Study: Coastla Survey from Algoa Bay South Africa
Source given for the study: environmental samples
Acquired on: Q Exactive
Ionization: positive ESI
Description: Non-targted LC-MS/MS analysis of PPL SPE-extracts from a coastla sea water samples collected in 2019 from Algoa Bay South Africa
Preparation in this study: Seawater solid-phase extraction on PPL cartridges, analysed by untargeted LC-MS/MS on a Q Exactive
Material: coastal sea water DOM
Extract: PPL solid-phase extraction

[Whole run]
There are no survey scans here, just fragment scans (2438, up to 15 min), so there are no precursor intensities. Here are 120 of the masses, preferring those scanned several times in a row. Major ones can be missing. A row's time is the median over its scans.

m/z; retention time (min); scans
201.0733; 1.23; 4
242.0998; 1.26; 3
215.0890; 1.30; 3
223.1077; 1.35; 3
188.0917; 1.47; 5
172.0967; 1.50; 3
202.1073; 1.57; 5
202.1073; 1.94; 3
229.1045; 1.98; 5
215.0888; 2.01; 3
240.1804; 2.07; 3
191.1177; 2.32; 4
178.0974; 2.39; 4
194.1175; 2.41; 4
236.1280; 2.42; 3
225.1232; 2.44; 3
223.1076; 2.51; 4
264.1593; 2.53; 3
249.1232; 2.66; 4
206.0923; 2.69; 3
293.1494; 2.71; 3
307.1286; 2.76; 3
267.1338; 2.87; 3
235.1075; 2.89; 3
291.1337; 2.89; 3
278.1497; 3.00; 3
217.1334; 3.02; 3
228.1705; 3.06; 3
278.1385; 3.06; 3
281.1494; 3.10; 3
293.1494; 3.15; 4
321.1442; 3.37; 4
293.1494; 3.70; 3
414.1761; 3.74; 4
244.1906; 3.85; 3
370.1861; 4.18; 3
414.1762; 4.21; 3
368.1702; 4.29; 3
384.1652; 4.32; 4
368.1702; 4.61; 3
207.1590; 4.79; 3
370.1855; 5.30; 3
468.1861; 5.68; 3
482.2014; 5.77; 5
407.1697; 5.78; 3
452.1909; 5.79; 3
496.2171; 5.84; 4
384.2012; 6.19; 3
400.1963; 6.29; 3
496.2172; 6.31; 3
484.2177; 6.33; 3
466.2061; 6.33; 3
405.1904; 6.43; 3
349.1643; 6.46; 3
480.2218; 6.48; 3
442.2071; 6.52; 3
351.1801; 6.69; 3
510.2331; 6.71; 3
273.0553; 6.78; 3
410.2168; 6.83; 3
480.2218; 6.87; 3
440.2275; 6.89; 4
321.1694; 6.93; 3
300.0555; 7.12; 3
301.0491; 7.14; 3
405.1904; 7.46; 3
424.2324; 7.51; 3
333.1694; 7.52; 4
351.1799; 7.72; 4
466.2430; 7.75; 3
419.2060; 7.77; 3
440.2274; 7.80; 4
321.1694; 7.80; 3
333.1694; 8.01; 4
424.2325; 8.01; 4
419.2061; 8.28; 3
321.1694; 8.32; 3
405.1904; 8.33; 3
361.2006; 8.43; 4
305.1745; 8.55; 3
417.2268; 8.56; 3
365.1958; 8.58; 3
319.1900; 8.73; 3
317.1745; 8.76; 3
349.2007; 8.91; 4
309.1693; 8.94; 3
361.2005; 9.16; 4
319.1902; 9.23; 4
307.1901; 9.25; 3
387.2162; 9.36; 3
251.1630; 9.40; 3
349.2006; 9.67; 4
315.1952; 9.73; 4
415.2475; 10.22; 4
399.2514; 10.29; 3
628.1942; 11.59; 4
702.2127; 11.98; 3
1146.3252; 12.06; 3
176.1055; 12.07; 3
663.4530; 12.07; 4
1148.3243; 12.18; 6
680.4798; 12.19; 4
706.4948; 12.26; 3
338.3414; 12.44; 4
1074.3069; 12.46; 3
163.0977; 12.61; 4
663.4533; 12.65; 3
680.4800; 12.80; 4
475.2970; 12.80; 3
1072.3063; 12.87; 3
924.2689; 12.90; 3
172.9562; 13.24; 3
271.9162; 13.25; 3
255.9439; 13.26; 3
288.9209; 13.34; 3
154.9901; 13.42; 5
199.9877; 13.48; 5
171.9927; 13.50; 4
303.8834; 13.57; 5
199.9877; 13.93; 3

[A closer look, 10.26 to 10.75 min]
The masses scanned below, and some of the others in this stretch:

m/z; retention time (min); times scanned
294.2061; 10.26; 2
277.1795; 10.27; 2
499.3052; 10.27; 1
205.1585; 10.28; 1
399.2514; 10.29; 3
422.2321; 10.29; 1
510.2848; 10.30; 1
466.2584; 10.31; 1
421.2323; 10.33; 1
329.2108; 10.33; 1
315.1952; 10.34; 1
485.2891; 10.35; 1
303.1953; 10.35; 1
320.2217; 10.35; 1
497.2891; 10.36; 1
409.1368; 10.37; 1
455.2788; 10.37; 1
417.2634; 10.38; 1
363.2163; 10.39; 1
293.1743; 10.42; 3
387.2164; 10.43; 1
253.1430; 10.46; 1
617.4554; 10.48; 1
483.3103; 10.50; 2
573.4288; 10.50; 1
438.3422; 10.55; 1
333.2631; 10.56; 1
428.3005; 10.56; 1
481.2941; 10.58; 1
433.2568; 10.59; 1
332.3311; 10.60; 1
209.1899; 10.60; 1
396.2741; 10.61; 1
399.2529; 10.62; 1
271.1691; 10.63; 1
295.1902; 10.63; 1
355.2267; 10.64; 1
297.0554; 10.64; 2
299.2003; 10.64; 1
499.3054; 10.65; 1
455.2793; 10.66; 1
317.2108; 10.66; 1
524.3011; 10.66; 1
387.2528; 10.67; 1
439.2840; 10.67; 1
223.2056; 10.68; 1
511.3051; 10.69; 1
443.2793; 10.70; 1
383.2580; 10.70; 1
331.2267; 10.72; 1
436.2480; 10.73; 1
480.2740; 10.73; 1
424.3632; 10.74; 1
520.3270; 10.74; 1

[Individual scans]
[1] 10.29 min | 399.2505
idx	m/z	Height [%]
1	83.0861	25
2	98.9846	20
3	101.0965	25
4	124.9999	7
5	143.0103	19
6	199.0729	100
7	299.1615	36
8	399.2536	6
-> Neutral formula C18H39O7P ([M+H]+); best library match Tri(butoxyethyl)phosphate, SMILES CCCCOCCOP(=O)(OCCOCCCC)OCCOCCCC. Compound class: Organic acids and derivatives / Organic phosphoric acids and derivatives.
Peak assignments: 83.0861 C6H11+ | 98.9846 H4O4P+ | 101.0965 C6H13O+ (piece *CCOCCCC) | 124.9999 C2H6O4P+ | 143.0103 C2H8O5P+ | 199.0729 C6H16O5P+ | 299.1615 C12H28O6P+ (piece *OP(=O)(OCCOCCCC)OCCOCCCC) | 399.2536 precursor

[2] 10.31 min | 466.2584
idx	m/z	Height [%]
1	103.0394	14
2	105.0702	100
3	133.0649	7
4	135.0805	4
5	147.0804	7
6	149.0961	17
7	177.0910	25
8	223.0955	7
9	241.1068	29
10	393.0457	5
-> Likely formula C28H32O5 ([M+NH4]+, ion C28H36NO5+).
Peak assignments: 103.0394 C4H7O3+ | 105.0702 C8H9+ | 133.0649 C9H9O+ | 147.0804 C10H11O+ | 177.0910 C11H13O2+ | 241.1068 C12H17O5+

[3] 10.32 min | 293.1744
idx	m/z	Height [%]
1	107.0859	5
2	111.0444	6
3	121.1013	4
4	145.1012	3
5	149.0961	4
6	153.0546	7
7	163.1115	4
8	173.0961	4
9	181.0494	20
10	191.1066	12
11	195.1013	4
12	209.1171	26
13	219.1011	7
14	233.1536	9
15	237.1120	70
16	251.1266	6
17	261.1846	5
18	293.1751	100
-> Likely formula C17H24O4 ([M+H]+, ion C17H25O4+).
Peak assignments: 107.0859 C8H11+ | 111.0444 C6H7O2+ | 153.0546 C8H9O3+ | 163.1115 C11H15O+ | 181.0494 C9H9O4+ | 191.1066 C12H15O2+ | 195.1013 C11H15O3+ | 209.1171 C12H17O3+ | 219.1011 C13H15O3+ | 233.1536 C15H21O2+ | 237.1120 C13H17O4+ | 293.1751 precursor

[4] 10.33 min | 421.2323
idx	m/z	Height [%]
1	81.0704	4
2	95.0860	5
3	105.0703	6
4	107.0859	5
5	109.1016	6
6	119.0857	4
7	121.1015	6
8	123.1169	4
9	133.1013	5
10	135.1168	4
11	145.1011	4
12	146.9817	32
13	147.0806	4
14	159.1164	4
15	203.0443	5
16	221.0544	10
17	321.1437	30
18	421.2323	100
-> Appears at about the same time as scan 1, and the two masses fit one molecule, C18H39O7P, as [M+H]+ there and [M+Na]+ here. [M+Na]+ of C18H39O7P, probably Tri(butoxyethyl)phosphate, CCCCOCCOP(=O)(OCCOCCCC)OCCOCCCC. Likely class: Organic phosphoric acids and derivatives.
Peak assignments: 81.0704 C6H9+ | 95.0860 C7H11+ | 105.0703 C8H9+ | 107.0859 C8H11+ | 109.1016 C8H13+ | 119.0857 C9H11+ | 123.1169 C9H15+ | 135.1168 C10H15+ | 146.9817 C2H5NaO4P+ | 147.0806 C10H11O+ | 203.0443 C6H13NaO4P+ | 221.0544 C6H15NaO5P+ | 321.1437 C12H27NaO6P+ | 421.2323 precursor
Ranked candidates for C18H39O7P [M+Na]+: Tri(butoxyethyl)phosphate, CCCCOCCOP(=O)(OCCOCCCC)OCCOCCCC 78% | tris[2-(2-methylpropoxy)ethyl] phosphate, CC(C)COCCOP(=O)(OCCOCC(C)C)OCCOCC(C)C 6% | not listed 16%

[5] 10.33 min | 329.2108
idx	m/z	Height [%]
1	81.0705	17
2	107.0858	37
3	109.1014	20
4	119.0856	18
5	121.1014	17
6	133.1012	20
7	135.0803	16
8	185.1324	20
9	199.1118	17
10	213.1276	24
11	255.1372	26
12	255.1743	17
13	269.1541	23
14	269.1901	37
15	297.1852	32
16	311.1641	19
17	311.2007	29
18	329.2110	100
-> The ion is C21H29O3+.
Peak assignments: 81.0705 C6H9+ | 107.0858 C8H11+ | 109.1014 C8H13+ | 119.0856 C9H11+ | 185.1324 C14H17+ | 199.1118 C14H15O+ | 213.1276 C15H17O+ | 255.1372 C17H19O2+ | 255.1743 C18H23O+ | 269.1541 C18H21O2+ | 269.1901 C19H25O+ | 297.1852 C20H25O2+ | 311.2007 C21H27O2+ | 329.2110 precursor

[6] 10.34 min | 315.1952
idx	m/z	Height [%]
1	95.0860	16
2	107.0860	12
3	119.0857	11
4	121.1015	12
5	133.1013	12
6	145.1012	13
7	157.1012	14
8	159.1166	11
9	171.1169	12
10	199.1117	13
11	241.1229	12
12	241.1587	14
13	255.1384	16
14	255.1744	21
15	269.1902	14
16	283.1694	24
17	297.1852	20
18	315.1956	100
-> The ion is C20H27O3+.
Peak assignments: 95.0860 C7H11+ | 107.0860 C8H11+ | 119.0857 C9H11+ | 157.1012 C12H13+ | 171.1169 C13H15+ | 199.1117 C14H15O+ | 241.1229 C16H17O2+ | 241.1587 C17H21O+ | 255.1384 C17H19O2+ | 255.1744 C18H23O+ | 269.1902 C19H25O+ | 283.1694 C19H23O2+ | 297.1852 C20H25O2+ | 315.1956 precursor

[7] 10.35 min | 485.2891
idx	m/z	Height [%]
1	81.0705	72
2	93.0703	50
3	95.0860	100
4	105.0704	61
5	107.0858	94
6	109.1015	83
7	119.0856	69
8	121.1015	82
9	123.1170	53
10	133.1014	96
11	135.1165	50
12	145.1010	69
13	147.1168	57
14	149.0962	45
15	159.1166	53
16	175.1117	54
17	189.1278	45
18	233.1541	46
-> The ion is C29H41O6+.
Peak assignments: 81.0705 C6H9+ | 93.0703 C7H9+ | 95.0860 C7H11+ | 105.0704 C8H9+ | 107.0858 C8H11+ | 109.1015 C8H13+ | 119.0856 C9H11+ | 123.1170 C9H15+ | 135.1165 C10H15+ | 147.1168 C11H15+ | 175.1117 C12H15O+ | 189.1278 C13H17O+ | 233.1541 C15H21O2+

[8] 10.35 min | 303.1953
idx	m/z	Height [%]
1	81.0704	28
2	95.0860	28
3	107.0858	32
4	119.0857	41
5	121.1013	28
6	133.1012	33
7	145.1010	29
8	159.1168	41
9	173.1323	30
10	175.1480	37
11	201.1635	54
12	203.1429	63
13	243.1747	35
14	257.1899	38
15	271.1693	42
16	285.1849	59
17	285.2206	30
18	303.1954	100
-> The ion is C19H27O3+.
Peak assignments: 81.0704 C6H9+ | 95.0860 C7H11+ | 107.0858 C8H11+ | 119.0857 C9H11+ | 173.1323 C13H17+ | 175.1480 C13H19+ | 201.1635 C15H21+ | 203.1429 C14H19O+ | 243.1747 C17H23O+ | 257.1899 C18H25O+ | 271.1693 C18H23O2+ | 285.1849 C19H25O2+ | 303.1954 precursor

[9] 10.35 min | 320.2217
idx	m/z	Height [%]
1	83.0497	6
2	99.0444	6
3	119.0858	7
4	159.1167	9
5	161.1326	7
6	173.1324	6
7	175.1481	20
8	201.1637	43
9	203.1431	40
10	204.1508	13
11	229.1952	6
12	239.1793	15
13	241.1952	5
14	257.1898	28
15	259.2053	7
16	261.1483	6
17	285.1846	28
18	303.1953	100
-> The ion is C19H30NO3+.
Peak assignments: 83.0497 C5H7O+ | 99.0444 C5H7O2+ | 119.0858 C9H11+ | 161.1326 C12H17+ | 173.1324 C13H17+ | 175.1481 C13H19+ | 201.1637 C15H21+ | 203.1431 C14H19O+ | 204.1508 C14H20O+• | 229.1952 C17H25+ | 239.1793 C18H23+ | 241.1952 C18H25+ | 257.1898 C18H25O+ | 259.2053 C18H27O+ | 261.1483 C16H21O3+ | 285.1846 C19H25O2+ | 303.1953 C19H27O3+

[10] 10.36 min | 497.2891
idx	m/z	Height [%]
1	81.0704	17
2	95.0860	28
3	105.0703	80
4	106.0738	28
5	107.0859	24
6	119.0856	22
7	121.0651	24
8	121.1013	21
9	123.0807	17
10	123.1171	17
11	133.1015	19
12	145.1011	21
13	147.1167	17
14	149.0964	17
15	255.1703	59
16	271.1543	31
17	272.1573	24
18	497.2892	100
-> [M+H-H2O]+ of C30H42O7; best candidate, uncertain: Cucurbitacin I, CC(C)(O)C=CC(=O)C(C)(O)C1C(O)CC2(C)C3CC=C4C(C=C(O)C(=O)C4(C)C)C3(C)C(=O)CC12C.
Peak assignments: 81.0704 C6H9+ | 95.0860 C7H11+ | 105.0703 C8H9+ | 107.0859 C8H11+ | 119.0856 C9H11+ | 121.0651 C8H9O+ | 123.1171 C9H15+ | 147.1167 C11H15+ | 271.1543 C14H23O5+ | 497.2892 precursor
Ranked candidates for C30H42O7 [M+H-H2O]+: Cucurbitacin I, CC(C)(O)C=CC(=O)C(C)(O)C1C(O)CC2(C)C3CC=C4C(C=C(O)C(=O)C4(C)C)C3(C)C(=O)CC12C 61% | not listed 39%

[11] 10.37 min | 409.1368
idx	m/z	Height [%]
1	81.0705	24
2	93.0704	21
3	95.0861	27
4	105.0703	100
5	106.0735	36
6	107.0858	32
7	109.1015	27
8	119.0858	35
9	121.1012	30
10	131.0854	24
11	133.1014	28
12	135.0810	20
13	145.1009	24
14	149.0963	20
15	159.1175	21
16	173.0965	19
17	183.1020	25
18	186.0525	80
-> Best ion formula, uncertain: C21H30BrO3+. Likely class: Steroids and steroid derivatives.
Peak assignments: 81.0705 C6H9+ | 93.0704 C7H9+ | 95.0861 C7H11+ | 105.0703 C8H9+ | 107.0858 C8H11+ | 109.1015 C8H13+ | 119.0858 C9H11+ | 131.0854 C10H11+ | 183.1020 C10H15O3+
Ranked candidates for C21H29BrO3 [M+H]+: 12alpha-Bromo-11beta-hydroxypregn-4-ene-3,20-dione, CC(=O)C1CCC2C3CCC4=CC(=O)CCC4(C)C3C(O)C(Br)C12C 38% | not listed 62%

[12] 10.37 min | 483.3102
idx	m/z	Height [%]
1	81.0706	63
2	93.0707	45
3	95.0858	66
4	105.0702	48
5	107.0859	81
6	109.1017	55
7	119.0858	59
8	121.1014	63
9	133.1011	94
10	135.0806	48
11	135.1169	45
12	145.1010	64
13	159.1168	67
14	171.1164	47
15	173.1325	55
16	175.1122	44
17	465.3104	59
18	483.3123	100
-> Best ion formula, uncertain: C30H43O5+.
Peak assignments: 81.0706 C6H9+ | 93.0707 C7H9+ | 95.0858 C7H11+ | 105.0702 C8H9+ | 107.0859 C8H11+ | 109.1017 C8H13+ | 119.0858 C9H11+ | 135.1169 C10H15+ | 171.1164 C13H15+ | 173.1325 C13H17+ | 175.1122 C12H15O+ | 483.3123 precursor

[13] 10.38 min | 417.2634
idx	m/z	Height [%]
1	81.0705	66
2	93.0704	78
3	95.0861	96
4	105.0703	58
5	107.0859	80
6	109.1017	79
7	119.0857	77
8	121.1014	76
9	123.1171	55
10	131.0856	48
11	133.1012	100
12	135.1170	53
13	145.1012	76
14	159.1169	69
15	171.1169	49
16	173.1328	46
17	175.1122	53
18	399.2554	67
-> The ion is C25H37O5+.
Peak assignments: 81.0705 C6H9+ | 93.0704 C7H9+ | 95.0861 C7H11+ | 105.0703 C8H9+ | 107.0859 C8H11+ | 109.1017 C8H13+ | 119.0857 C9H11+ | 123.1171 C9H15+ | 131.0856 C10H11+ | 135.1170 C10H15+ | 171.1169 C13H15+ | 173.1328 C13H17+ | 175.1122 C12H15O+

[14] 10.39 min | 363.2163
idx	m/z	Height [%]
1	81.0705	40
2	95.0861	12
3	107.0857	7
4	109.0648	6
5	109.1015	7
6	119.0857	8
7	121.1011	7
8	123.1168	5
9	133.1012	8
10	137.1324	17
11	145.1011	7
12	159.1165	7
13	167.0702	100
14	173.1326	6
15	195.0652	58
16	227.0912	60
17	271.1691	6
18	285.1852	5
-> Likely formula C21H30O5 ([M+H]+, ion C21H31O5+).
Peak assignments: 81.0705 C6H9+ | 95.0861 C7H11+ | 107.0857 C8H11+ | 109.0648 C7H9O+ | 109.1015 C8H13+ | 119.0857 C9H11+ | 123.1168 C9H15+ | 137.1324 C10H17+ | 167.0702 C9H11O3+ | 173.1326 C13H17+ | 195.0652 C10H11O4+ | 227.0912 C11H15O5+ | 271.1691 C18H23O2+ | 285.1852 C19H25O2+

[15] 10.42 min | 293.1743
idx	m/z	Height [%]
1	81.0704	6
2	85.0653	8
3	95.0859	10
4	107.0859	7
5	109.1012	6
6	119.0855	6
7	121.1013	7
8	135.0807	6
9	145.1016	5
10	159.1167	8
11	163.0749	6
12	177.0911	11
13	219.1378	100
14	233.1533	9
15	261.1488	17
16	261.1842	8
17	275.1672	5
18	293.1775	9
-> The ion is C17H25O4+.
Peak assignments: 81.0704 C6H9+ | 85.0653 C5H9O+ | 95.0859 C7H11+ | 107.0859 C8H11+ | 109.1012 C8H13+ | 119.0855 C9H11+ | 163.0749 C10H11O2+ | 177.0911 C11H13O2+ | 219.1378 C14H19O2+ | 233.1533 C15H21O2+ | 261.1488 C16H21O3+ | 293.1775 precursor

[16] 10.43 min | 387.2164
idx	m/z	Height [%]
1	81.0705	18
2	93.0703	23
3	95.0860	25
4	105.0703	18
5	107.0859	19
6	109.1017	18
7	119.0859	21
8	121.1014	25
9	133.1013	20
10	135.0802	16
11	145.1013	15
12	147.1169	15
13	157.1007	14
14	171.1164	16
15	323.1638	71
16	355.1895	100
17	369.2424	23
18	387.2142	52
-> Low-mass fragments fit 147.1169 C11H15+, 119.0859 C9H11+, 109.1017 C8H13+, 107.0859 C8H11+, 105.0703 C8H9+, 95.0860 C7H11+, 93.0703 C7H9+. No confident formula. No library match.

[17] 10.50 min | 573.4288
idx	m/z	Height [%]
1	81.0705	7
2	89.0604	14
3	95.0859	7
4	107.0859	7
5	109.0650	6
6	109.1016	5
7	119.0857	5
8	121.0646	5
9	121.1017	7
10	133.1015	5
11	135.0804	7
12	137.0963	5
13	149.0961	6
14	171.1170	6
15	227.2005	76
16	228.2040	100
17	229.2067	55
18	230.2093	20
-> Low-mass fragments fit 171.1170 C13H15+, 119.0857 C9H11+, 109.1016 C8H13+, 109.0650 C7H9O+, 107.0859 C8H11+, 95.0859 C7H11+. No confident formula. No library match.

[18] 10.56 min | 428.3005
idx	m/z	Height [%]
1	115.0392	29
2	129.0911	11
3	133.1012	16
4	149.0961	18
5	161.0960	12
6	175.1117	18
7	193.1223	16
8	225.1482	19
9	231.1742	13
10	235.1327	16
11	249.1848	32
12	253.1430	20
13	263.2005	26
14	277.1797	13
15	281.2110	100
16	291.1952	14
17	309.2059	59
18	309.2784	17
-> Likely formula C23H38O6 ([M+NH4]+, ion C23H42NO6+).
Peak assignments: 115.0392 C5H7O3+ | 129.0911 C7H13O2+ | 175.1117 C12H15O+ | 193.1223 C12H17O2+ | 225.1482 C13H21O3+ | 231.1742 C16H23O+ | 235.1327 C14H19O3+ | 249.1848 C16H25O2+ | 253.1430 C14H21O4+ | 263.2005 C17H27O2+ | 281.2110 C17H29O3+ | 309.2059 C18H29O4+ | 309.2784 C20H37O2+

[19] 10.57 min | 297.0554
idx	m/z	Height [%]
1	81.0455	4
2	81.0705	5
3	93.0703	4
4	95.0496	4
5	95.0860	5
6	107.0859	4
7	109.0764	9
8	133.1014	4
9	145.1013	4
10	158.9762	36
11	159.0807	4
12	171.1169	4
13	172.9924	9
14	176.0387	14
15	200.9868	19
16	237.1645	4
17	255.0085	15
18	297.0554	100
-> [M+H]+ of C14H14Cl2N2O: imazalil, C=CCOC(Cn1ccnc1)c1ccc(Cl)cc1Cl, or an isomer much like it. Likely class: Benzene and substituted derivatives.
Peak assignments: 81.0455 C4H5N2+ | 81.0705 C6H9+ | 93.0703 C7H9+ | 95.0496 C6H7O+ | 95.0860 C7H11+ | 107.0859 C8H11+ | 109.0764 C6H9N2+ | 158.9762 C7H5Cl2+ | 159.0807 C11H11O+ | 171.1169 C13H15+ | 172.9924 C8H7Cl2+ | 176.0387 C11H9Cl+• | 200.9868 C9H7Cl2O+ | 255.0085 C11H9Cl2N2O+ | 297.0554 precursor
Ranked candidates for C14H14Cl2N2O [M+H]+: imazalil, C=CCOC(Cn1ccnc1)c1ccc(Cl)cc1Cl 47% | not listed 53%

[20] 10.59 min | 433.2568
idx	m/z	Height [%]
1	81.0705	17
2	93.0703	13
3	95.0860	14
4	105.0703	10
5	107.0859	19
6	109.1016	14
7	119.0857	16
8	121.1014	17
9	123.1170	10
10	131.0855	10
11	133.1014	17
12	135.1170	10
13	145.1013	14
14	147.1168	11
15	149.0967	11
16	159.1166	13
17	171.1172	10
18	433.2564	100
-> Appears at about the same time as scan 18, and together they fit one molecule, C23H38O6, as [M+NH4]+ there and [M+Na]+ here. Going by this scan only: The ion is C25H37O6+.
Peak assignments: 81.0705 C6H9+ | 93.0703 C7H9+ | 95.0860 C7H11+ | 105.0703 C8H9+ | 107.0859 C8H11+ | 109.1016 C8H13+ | 119.0857 C9H11+ | 123.1170 C9H15+ | 131.0855 C10H11+ | 135.1170 C10H15+ | 147.1168 C11H15+ | 171.1172 C13H15+ | 433.2564 precursor

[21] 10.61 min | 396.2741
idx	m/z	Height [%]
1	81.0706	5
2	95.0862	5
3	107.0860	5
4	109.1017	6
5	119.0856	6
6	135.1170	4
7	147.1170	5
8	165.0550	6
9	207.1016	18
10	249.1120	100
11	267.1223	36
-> Likely formula C22H34O5 ([M+NH4]+, ion C22H38NO5+). Some main peaks are unassigned, so the spectrum may be mixed.

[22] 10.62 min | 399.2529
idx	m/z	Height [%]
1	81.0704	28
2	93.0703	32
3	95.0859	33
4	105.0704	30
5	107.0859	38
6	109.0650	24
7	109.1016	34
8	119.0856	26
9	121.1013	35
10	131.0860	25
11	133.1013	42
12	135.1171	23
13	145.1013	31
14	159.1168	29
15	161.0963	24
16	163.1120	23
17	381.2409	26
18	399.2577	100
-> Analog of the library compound (COC(=O)C1(C)CCC2(C)CCC3(C)C(=C2C1)CC(=O)C1C2(C)CCC(=O)C(C)(C)C2CCC13C); mass difference -84.0939, -C6H12. 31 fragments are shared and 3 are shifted. Likely C25H34O4, observed as [M+H]+. The formula is firmer than the structure.
Peak assignments: 81.0704 C6H9+ | 93.0703 C7H9+ | 95.0859 C7H11+ | 105.0704 C8H9+ | 107.0859 C8H11+ | 109.0650 C7H9O+ | 109.1016 C8H13+ | 119.0856 C9H11+ | 131.0860 C10H11+ | 135.1171 C10H15+ | 163.1120 C11H15O+ | 399.2577 precursor

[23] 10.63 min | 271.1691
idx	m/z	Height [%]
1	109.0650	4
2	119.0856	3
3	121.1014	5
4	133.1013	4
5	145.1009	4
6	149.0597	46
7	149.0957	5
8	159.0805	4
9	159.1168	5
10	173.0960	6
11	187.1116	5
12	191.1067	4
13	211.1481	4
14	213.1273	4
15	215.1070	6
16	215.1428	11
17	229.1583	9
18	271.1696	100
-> The ion is C18H23O2+.
Peak assignments: 109.0650 C7H9O+ | 119.0856 C9H11+ | 149.0597 C9H9O2+ | 159.0805 C11H11O+ | 187.1116 C13H15O+ | 191.1067 C12H15O2+ | 211.1481 C16H19+ | 213.1273 C15H17O+ | 215.1070 C14H15O2+ | 215.1428 C15H19O+ | 229.1583 C16H21O+ | 271.1696 precursor

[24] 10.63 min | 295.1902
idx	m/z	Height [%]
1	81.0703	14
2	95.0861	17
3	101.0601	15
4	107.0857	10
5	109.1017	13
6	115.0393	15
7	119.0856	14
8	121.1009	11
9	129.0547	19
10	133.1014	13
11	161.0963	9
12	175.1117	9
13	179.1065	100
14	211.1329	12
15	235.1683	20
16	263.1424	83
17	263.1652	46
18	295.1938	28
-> Likely formula C17H26O4 ([M+H]+, ion C17H27O4+).
Peak assignments: 81.0703 C6H9+ | 95.0861 C7H11+ | 101.0601 C5H9O2+ | 107.0857 C8H11+ | 109.1017 C8H13+ | 115.0393 C5H7O3+ | 119.0856 C9H11+ | 129.0547 C6H9O3+ | 175.1117 C12H15O+ | 179.1065 C11H15O2+ | 211.1329 C12H19O3+ | 263.1652 C16H23O3+ | 295.1938 precursor

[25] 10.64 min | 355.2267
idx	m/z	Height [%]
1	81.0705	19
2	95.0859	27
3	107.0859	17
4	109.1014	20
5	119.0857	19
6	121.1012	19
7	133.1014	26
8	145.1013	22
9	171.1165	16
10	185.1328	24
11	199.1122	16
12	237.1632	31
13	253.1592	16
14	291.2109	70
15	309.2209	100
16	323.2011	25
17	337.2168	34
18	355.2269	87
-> The ion is C23H31O3+.
Peak assignments: 81.0705 C6H9+ | 95.0859 C7H11+ | 107.0859 C8H11+ | 109.1014 C8H13+ | 119.0857 C9H11+ | 171.1165 C13H15+ | 185.1328 C14H17+ | 199.1122 C14H15O+ | 237.1632 C18H21+ | 253.1592 C18H21O+ | 291.2109 C22H27+ | 309.2209 C22H29O+ | 323.2011 C22H27O2+ | 337.2168 C23H29O2+ | 355.2269 precursor

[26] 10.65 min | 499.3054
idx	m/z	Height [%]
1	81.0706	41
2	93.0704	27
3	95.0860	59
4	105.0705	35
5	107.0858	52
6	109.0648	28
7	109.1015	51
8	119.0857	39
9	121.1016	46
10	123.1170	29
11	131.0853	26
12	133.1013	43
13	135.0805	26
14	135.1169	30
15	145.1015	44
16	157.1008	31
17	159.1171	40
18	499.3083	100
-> The ion is C30H43O6+.
Peak assignments: 81.0706 C6H9+ | 93.0704 C7H9+ | 95.0860 C7H11+ | 105.0705 C8H9+ | 107.0858 C8H11+ | 109.0648 C7H9O+ | 109.1015 C8H13+ | 119.0857 C9H11+ | 123.1170 C9H15+ | 131.0853 C10H11+ | 135.1169 C10H15+ | 157.1008 C12H13+ | 499.3083 precursor

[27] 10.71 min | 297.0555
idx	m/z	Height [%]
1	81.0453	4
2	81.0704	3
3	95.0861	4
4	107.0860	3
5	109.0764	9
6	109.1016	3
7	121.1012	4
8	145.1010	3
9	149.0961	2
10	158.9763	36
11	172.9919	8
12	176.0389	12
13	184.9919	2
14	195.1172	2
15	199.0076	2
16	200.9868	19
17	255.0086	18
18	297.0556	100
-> Formula C14H14Cl2N2O, ion [M+H]+. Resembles imazalil (C=CCOC(Cn1ccnc1)c1ccc(Cl)cc1Cl) but not peak for peak; possibly an isomer. (Benzene and substituted derivatives).
Peak assignments: 81.0453 C4H5N2+ | 109.0764 C6H9N2+ | 158.9763 C7H5Cl2+ | 172.9919 C8H7Cl2+ | 176.0389 C11H9Cl+• | 184.9919 C9H7Cl2+ | 199.0076 C10H9Cl2+ | 200.9868 C9H7Cl2O+ | 255.0086 C11H9Cl2N2O+ | 297.0556 precursor

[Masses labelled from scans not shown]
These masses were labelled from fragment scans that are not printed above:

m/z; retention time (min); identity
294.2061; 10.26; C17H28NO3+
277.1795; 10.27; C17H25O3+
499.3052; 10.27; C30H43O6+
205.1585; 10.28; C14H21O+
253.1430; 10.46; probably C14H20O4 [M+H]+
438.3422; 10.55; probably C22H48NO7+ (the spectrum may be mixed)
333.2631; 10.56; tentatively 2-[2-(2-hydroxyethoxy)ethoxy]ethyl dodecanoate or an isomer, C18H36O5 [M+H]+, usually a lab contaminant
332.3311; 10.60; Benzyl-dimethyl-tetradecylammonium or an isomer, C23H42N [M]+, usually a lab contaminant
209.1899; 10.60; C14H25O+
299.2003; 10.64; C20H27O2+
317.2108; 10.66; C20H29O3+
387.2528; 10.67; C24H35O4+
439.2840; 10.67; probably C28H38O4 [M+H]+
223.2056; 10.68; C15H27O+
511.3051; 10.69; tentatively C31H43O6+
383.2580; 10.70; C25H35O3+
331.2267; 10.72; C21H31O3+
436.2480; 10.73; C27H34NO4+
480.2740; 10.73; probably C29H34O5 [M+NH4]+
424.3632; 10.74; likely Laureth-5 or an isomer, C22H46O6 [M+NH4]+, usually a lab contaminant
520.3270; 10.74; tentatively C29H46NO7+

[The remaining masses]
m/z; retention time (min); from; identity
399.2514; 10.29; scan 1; putatively Tri(butoxyethyl)phosphate, C18H39O7P [M+H]+, usually a lab contaminant
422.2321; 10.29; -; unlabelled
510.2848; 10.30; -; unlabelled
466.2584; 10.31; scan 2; probably C28H32O5 [M+NH4]+
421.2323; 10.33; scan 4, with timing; probably [M+Na]+ of the molecule that gives 399.2514 (putatively Tri(butoxyethyl)phosphate), usually a lab contaminant
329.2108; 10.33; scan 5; C21H29O3+
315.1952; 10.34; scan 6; C20H27O3+
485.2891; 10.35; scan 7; C29H41O6+
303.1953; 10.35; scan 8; C19H27O3+
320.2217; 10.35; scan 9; C19H30NO3+
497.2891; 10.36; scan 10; tentatively Cucurbitacin I, C30H42O7 [M+H-H2O]+
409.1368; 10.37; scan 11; tentatively C21H30BrO3+
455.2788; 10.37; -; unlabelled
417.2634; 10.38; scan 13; C25H37O5+
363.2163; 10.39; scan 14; probably C21H30O5 [M+H]+
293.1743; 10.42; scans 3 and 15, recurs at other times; probably C17H24O4 [M+H]+ (perhaps background, or a peak's tail)
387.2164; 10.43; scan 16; unlabelled
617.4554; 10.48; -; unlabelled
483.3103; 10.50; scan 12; tentatively C30H43O5+
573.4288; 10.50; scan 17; unlabelled
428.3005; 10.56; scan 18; probably C23H38O6 [M+NH4]+
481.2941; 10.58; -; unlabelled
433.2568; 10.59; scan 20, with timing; C25H37O6+, though it may just be [M+Na]+ of the molecule that gives 428.3005 (C23H38O6)
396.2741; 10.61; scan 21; probably C22H34O5 [M+NH4]+ (the spectrum may be mixed)
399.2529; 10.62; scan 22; probably C25H34O4 [M+H]+
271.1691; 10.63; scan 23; C18H23O2+
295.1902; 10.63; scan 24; probably C17H26O4 [M+H]+
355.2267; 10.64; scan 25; C23H31O3+
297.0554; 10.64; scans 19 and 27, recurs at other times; imazalil or an isomer, C14H14Cl2N2O [M+H]+ (perhaps background, or a peak's tail)
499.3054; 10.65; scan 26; C30H43O6+
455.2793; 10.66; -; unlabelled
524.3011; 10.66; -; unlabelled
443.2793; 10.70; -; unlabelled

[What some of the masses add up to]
- At 10.29 min, 2 masses probably come from one molecule, putatively Tri(butoxyethyl)phosphate (C18H39O7P), usually a lab contaminant: 399.2514 [M+H]+ and 421.2323 [M+Na]+.